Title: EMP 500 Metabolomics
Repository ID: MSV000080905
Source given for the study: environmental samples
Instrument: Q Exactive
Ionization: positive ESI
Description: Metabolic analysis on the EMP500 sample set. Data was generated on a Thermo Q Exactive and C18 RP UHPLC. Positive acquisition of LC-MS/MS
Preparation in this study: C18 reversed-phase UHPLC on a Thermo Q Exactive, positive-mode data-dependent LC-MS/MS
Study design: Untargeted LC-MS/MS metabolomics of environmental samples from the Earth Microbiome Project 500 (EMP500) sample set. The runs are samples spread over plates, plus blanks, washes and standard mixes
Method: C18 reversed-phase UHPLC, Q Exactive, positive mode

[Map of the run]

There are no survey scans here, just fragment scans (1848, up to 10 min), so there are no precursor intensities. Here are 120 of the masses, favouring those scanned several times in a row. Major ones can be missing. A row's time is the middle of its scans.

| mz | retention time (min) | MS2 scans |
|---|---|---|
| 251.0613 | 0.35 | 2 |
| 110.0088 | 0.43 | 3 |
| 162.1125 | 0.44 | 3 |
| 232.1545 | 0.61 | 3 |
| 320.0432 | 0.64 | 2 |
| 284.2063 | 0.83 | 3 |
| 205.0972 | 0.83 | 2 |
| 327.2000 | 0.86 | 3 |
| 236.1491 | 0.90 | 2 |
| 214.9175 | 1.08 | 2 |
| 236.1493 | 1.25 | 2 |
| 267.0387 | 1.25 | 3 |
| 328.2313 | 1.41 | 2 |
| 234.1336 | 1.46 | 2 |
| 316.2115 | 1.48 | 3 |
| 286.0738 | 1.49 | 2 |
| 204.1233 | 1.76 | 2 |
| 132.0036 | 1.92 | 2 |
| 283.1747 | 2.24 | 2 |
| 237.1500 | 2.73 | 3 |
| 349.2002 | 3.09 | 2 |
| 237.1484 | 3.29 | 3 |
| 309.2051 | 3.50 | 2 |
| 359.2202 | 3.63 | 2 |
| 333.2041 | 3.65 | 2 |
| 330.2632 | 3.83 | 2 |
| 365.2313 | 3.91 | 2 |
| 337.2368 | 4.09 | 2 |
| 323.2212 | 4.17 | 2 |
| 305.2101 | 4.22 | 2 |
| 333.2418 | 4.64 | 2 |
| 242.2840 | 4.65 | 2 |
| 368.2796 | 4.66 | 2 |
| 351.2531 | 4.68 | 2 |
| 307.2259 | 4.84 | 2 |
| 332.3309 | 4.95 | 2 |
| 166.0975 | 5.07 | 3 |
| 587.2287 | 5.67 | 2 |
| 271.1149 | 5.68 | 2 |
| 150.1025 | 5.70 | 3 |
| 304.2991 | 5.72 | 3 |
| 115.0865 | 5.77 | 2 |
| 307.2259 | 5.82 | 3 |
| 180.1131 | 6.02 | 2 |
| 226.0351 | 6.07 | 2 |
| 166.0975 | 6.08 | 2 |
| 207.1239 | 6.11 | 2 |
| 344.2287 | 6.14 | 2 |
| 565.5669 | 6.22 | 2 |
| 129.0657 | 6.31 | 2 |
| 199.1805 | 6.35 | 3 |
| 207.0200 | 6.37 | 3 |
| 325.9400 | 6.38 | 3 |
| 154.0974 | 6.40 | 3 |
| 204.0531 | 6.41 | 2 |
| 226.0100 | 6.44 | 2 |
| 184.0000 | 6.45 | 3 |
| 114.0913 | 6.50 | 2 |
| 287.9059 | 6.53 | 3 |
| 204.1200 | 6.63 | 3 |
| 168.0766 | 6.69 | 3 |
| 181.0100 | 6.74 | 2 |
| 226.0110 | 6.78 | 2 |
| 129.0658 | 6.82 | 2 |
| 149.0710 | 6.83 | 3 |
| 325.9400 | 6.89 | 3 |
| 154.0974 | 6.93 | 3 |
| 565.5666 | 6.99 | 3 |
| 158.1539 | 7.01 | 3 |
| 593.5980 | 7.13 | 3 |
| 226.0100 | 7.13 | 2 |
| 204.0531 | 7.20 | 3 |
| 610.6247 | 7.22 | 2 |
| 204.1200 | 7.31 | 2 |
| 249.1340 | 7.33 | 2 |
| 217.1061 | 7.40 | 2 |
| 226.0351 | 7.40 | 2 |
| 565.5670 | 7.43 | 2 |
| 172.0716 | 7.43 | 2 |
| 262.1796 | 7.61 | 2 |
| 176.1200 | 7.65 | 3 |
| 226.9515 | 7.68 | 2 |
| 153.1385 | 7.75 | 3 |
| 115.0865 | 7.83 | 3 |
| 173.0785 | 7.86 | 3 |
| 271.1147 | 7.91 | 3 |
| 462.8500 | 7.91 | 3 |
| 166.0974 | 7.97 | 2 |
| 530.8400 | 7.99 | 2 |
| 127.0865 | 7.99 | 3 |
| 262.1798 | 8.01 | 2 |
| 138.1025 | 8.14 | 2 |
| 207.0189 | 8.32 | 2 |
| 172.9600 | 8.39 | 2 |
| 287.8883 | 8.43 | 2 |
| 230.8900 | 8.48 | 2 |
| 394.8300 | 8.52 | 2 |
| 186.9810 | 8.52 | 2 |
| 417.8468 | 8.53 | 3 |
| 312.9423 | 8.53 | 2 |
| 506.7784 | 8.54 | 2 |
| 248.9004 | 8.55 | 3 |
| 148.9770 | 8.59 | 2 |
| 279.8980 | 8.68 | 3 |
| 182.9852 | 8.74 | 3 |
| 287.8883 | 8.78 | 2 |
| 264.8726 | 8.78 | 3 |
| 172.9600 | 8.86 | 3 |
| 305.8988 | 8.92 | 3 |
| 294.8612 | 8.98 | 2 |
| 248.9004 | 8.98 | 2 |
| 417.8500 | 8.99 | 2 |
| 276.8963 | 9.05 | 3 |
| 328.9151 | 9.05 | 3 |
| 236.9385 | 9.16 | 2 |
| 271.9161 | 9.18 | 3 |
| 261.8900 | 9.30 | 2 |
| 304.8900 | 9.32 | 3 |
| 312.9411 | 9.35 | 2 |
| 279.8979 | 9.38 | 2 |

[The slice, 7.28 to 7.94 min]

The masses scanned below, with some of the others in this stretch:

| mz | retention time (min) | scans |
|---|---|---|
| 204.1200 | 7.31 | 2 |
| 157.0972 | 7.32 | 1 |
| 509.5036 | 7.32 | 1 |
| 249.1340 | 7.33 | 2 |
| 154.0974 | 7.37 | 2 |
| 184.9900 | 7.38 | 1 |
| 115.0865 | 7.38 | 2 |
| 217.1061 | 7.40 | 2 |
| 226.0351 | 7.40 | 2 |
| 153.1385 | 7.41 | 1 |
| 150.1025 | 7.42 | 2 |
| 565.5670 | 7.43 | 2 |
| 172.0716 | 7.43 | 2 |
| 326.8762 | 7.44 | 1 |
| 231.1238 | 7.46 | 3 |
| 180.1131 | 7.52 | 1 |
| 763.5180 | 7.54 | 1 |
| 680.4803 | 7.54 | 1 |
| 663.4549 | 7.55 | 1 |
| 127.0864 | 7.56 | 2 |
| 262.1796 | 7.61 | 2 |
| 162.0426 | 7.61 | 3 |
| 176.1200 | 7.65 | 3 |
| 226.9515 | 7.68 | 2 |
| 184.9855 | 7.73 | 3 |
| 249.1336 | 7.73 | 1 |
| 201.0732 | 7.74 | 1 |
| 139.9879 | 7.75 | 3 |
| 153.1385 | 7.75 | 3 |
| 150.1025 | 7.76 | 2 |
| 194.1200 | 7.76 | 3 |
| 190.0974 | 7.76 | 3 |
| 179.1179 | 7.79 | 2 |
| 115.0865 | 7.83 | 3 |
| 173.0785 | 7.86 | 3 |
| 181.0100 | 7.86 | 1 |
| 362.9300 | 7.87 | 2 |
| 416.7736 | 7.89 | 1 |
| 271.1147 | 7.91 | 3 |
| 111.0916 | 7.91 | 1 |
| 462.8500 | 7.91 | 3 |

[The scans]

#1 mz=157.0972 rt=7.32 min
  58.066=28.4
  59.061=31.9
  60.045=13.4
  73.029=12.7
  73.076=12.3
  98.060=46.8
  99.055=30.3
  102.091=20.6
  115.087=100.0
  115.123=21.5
Ion formula C7H13N2O2+; adduct and structure open. (p = 0.99).
Fragment ions: 58.066: C3H8N+ (loss of C4H5NO2) | 59.061: C2H7N2+ (loss of C5H6O2) | 60.045: C2H6NO+ (loss of C5H7NO) | 73.029: C3H5O2+ (loss of C4H8N2) | 73.076: C3H9N2+ (loss of C4H4O2) | 98.060: C5H8NO+ (loss of C2H5NO) | 99.055: C4H7N2O+ (loss of C3H6O) | 102.091: C5H12NO+ (loss of C2HNO) | 115.087: C5H11N2O+ (loss of C2H2O)

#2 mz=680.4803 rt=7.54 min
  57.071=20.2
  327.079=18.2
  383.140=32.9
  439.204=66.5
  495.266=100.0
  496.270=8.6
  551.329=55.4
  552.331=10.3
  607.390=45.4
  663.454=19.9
Ion formula C42H67NO4P+; adduct and structure open. (p = 0.94).
Fragment ions: 57.071: C4H9+ | 383.140: C22H24O4P+ | 439.204: C26H32O4P+ | 495.266: C30H40O4P+ | 551.329: C34H48O4P+ | 607.390: C38H56O4P+ (loss of C4H11N) | 663.454: C42H64O4P+ (loss of NH3)

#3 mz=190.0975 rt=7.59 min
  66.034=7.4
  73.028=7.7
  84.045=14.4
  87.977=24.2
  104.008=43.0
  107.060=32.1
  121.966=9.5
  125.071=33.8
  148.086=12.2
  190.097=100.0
Tentative composition C10H12N3O+.

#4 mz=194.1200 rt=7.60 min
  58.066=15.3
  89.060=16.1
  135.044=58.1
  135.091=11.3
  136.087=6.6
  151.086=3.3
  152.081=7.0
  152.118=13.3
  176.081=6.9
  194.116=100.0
C11H16NO2+; most likely C11H15NO2 as [M+H]+. No structure assigned. (p = 0.87).
Fragment ions: 58.066: C3H8N+ | 135.044: C8H7O2+ (loss of C3H9N) | 194.116: C11H16NO2+ (precursor)

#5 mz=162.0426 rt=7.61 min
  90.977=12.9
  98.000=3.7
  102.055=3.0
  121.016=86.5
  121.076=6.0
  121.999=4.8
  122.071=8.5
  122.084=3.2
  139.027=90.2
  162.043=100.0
Ion formula C6H9KN3+; adduct and structure open. Another ion of the same compound would help confirm this.

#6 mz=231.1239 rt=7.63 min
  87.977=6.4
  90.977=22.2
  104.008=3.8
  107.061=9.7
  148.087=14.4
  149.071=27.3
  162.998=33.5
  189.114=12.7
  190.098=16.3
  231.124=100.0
Ion formula C12H15N4O+; adduct and structure open. This scan alone may not settle the call. (p = 0.97).
Fragment ions: 107.061: C6H7N2+ | 148.087: C8H10N3+ (loss of C4H5NO) | 149.071: C8H9N2O+ (loss of C4H6N2) | 189.114: C10H13N4+ (loss of C2H2O) | 190.098: C10H12N3O+ (loss of C2H3N) | 231.124: C12H15N4O+ (precursor)

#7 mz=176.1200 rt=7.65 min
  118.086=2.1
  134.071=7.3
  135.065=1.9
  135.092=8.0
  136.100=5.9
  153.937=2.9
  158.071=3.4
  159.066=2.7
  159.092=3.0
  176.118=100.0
Tentative composition C10H14N3+. (p = 0.84).
Fragment ions: 134.071: C7H8N3+ (loss of C3H6) | 135.092: C8H11N2+ (loss of C2H3N) | 136.100: C8H12N2+• | 159.092: C10H11N2+ (loss of NH3) | 176.118: C10H14N3+ (precursor)

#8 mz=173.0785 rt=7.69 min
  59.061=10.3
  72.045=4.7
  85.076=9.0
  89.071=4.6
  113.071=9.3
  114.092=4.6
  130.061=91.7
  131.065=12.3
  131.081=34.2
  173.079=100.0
Small ions: 131.081 C5H11N2O2+, 113.071 C5H9N2O+.

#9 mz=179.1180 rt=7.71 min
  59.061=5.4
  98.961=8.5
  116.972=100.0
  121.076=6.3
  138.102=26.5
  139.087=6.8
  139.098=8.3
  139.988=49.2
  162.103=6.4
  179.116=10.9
Tentative composition C10H15N2O+. The call may need more than this one scan. Some main peaks are unassigned, so the spectrum may be mixed.

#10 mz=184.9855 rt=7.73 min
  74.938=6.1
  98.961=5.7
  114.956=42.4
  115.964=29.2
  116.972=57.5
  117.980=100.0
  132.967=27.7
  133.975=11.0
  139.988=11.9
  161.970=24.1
Reads as inorganic or metal-containing ion. (p = 0.80)

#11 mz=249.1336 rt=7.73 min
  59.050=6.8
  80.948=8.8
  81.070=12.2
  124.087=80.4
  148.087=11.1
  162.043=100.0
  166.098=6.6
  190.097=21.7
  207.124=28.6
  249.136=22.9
Tentative composition C12H17N4O2+. Another ion of the same compound would help confirm this. (p = 0.56).
Fragment ions: 59.050: C3H7O+ | 81.070: C6H9+ | 124.087: C6H10N3+ | 148.087: C8H10N3+ | 162.043: C8H6N2O2+• | 166.098: C8H12N3O+ (loss of C4H5NO) | 190.097: C10H12N3O+ (loss of C2H5NO) | 207.124: C10H15N4O+ (loss of C2H2O) | 249.136: C12H17N4O2+ (precursor)

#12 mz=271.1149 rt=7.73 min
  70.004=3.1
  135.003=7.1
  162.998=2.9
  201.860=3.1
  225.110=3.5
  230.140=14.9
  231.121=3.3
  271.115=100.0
Reads as inorganic or metal-containing ion. This scan alone may not settle the call. (p = 0.77)

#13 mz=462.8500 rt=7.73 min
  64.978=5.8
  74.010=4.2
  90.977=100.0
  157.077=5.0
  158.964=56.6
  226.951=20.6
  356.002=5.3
Likely salt cluster ion: C4H8O10Cl2Na6K+. (p = 0.87)

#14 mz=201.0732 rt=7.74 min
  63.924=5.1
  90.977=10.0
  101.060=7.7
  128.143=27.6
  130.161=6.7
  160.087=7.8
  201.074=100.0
Tentative composition C7H14NaO5+. This scan alone may not settle the call.

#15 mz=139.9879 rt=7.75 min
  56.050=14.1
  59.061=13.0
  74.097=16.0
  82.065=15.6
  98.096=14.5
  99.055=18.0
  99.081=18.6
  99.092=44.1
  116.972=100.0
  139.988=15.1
No confident match or formula.

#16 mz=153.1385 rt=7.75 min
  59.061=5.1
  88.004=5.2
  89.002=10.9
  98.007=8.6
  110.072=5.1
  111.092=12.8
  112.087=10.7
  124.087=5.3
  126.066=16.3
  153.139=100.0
Tentative composition C9H17N2+.

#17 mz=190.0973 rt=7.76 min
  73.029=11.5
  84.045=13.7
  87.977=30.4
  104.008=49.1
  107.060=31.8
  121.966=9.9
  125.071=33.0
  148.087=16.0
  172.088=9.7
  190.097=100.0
Tentative composition C10H12N3O+. (p = 0.66).
Fragment ions: 84.045: C4H6NO+ | 107.060: C6H7N2+ (loss of C4H5NO) | 125.071: C6H9N2O+ (loss of C4H3N) | 148.087: C8H10N3+ (loss of C2H2O) | 172.088: C10H10N3+ (loss of H2O) | 190.097: C10H12N3O+ (precursor)
Possible structures for C10H11N3O [M+H]+ (probability): 0.11 Cc1cc(C)n2c(=O)cc(C)nc2n1 (in silico) | 0.89 not listed

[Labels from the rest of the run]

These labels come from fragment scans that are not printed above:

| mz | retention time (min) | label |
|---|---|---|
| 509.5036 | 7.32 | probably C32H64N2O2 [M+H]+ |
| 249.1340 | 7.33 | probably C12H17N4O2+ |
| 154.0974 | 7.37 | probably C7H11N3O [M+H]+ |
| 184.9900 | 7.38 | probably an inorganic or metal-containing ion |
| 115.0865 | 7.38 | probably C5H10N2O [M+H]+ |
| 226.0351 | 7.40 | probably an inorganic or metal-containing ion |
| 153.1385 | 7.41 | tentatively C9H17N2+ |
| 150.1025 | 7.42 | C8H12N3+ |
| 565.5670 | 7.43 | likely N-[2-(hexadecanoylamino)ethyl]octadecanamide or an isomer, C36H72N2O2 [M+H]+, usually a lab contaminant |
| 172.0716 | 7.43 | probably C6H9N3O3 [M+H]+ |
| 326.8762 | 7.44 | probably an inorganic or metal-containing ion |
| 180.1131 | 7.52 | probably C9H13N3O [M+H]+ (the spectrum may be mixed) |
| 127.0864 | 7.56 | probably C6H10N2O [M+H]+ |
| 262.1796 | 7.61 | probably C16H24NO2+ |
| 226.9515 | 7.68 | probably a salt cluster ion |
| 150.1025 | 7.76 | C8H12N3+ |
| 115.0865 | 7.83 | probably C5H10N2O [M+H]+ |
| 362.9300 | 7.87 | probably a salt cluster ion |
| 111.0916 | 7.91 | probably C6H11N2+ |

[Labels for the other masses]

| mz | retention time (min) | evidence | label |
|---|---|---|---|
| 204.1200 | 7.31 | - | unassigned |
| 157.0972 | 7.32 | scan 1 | C7H13N2O2+ |
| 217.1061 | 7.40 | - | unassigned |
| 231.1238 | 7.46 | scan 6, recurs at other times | probably C12H15N4O+ (perhaps background, or a peak's tail) |
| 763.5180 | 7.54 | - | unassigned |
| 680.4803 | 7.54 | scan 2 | C42H67NO4P+ |
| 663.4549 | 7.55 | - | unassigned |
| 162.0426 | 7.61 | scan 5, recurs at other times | probably C6H9KN3+ (perhaps background, or a peak's tail) |
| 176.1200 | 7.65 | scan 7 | tentatively C10H14N3+ |
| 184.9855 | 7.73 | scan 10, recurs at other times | probably an inorganic or metal-containing ion (perhaps background, or a peak's tail) |
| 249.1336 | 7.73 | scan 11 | tentatively C12H17N4O2+ |
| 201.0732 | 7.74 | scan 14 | tentatively C7H14NaO5+ |
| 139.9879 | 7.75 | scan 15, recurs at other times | unassigned (perhaps background, or a peak's tail) |
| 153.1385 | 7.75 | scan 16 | tentatively C9H17N2+ |
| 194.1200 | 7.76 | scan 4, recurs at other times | probably C11H15NO2 [M+H]+ (perhaps background, or a peak's tail) |
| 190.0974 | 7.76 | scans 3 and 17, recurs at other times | tentatively C10H12N3O+ (perhaps background, or a peak's tail) |
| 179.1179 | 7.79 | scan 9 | tentatively C10H15N2O+ (the spectrum may be mixed) |
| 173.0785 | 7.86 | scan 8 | unassigned |
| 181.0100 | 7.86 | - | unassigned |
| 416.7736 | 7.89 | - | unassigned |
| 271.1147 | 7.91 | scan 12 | probably an inorganic or metal-containing ion |
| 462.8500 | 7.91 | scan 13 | probably a salt cluster ion |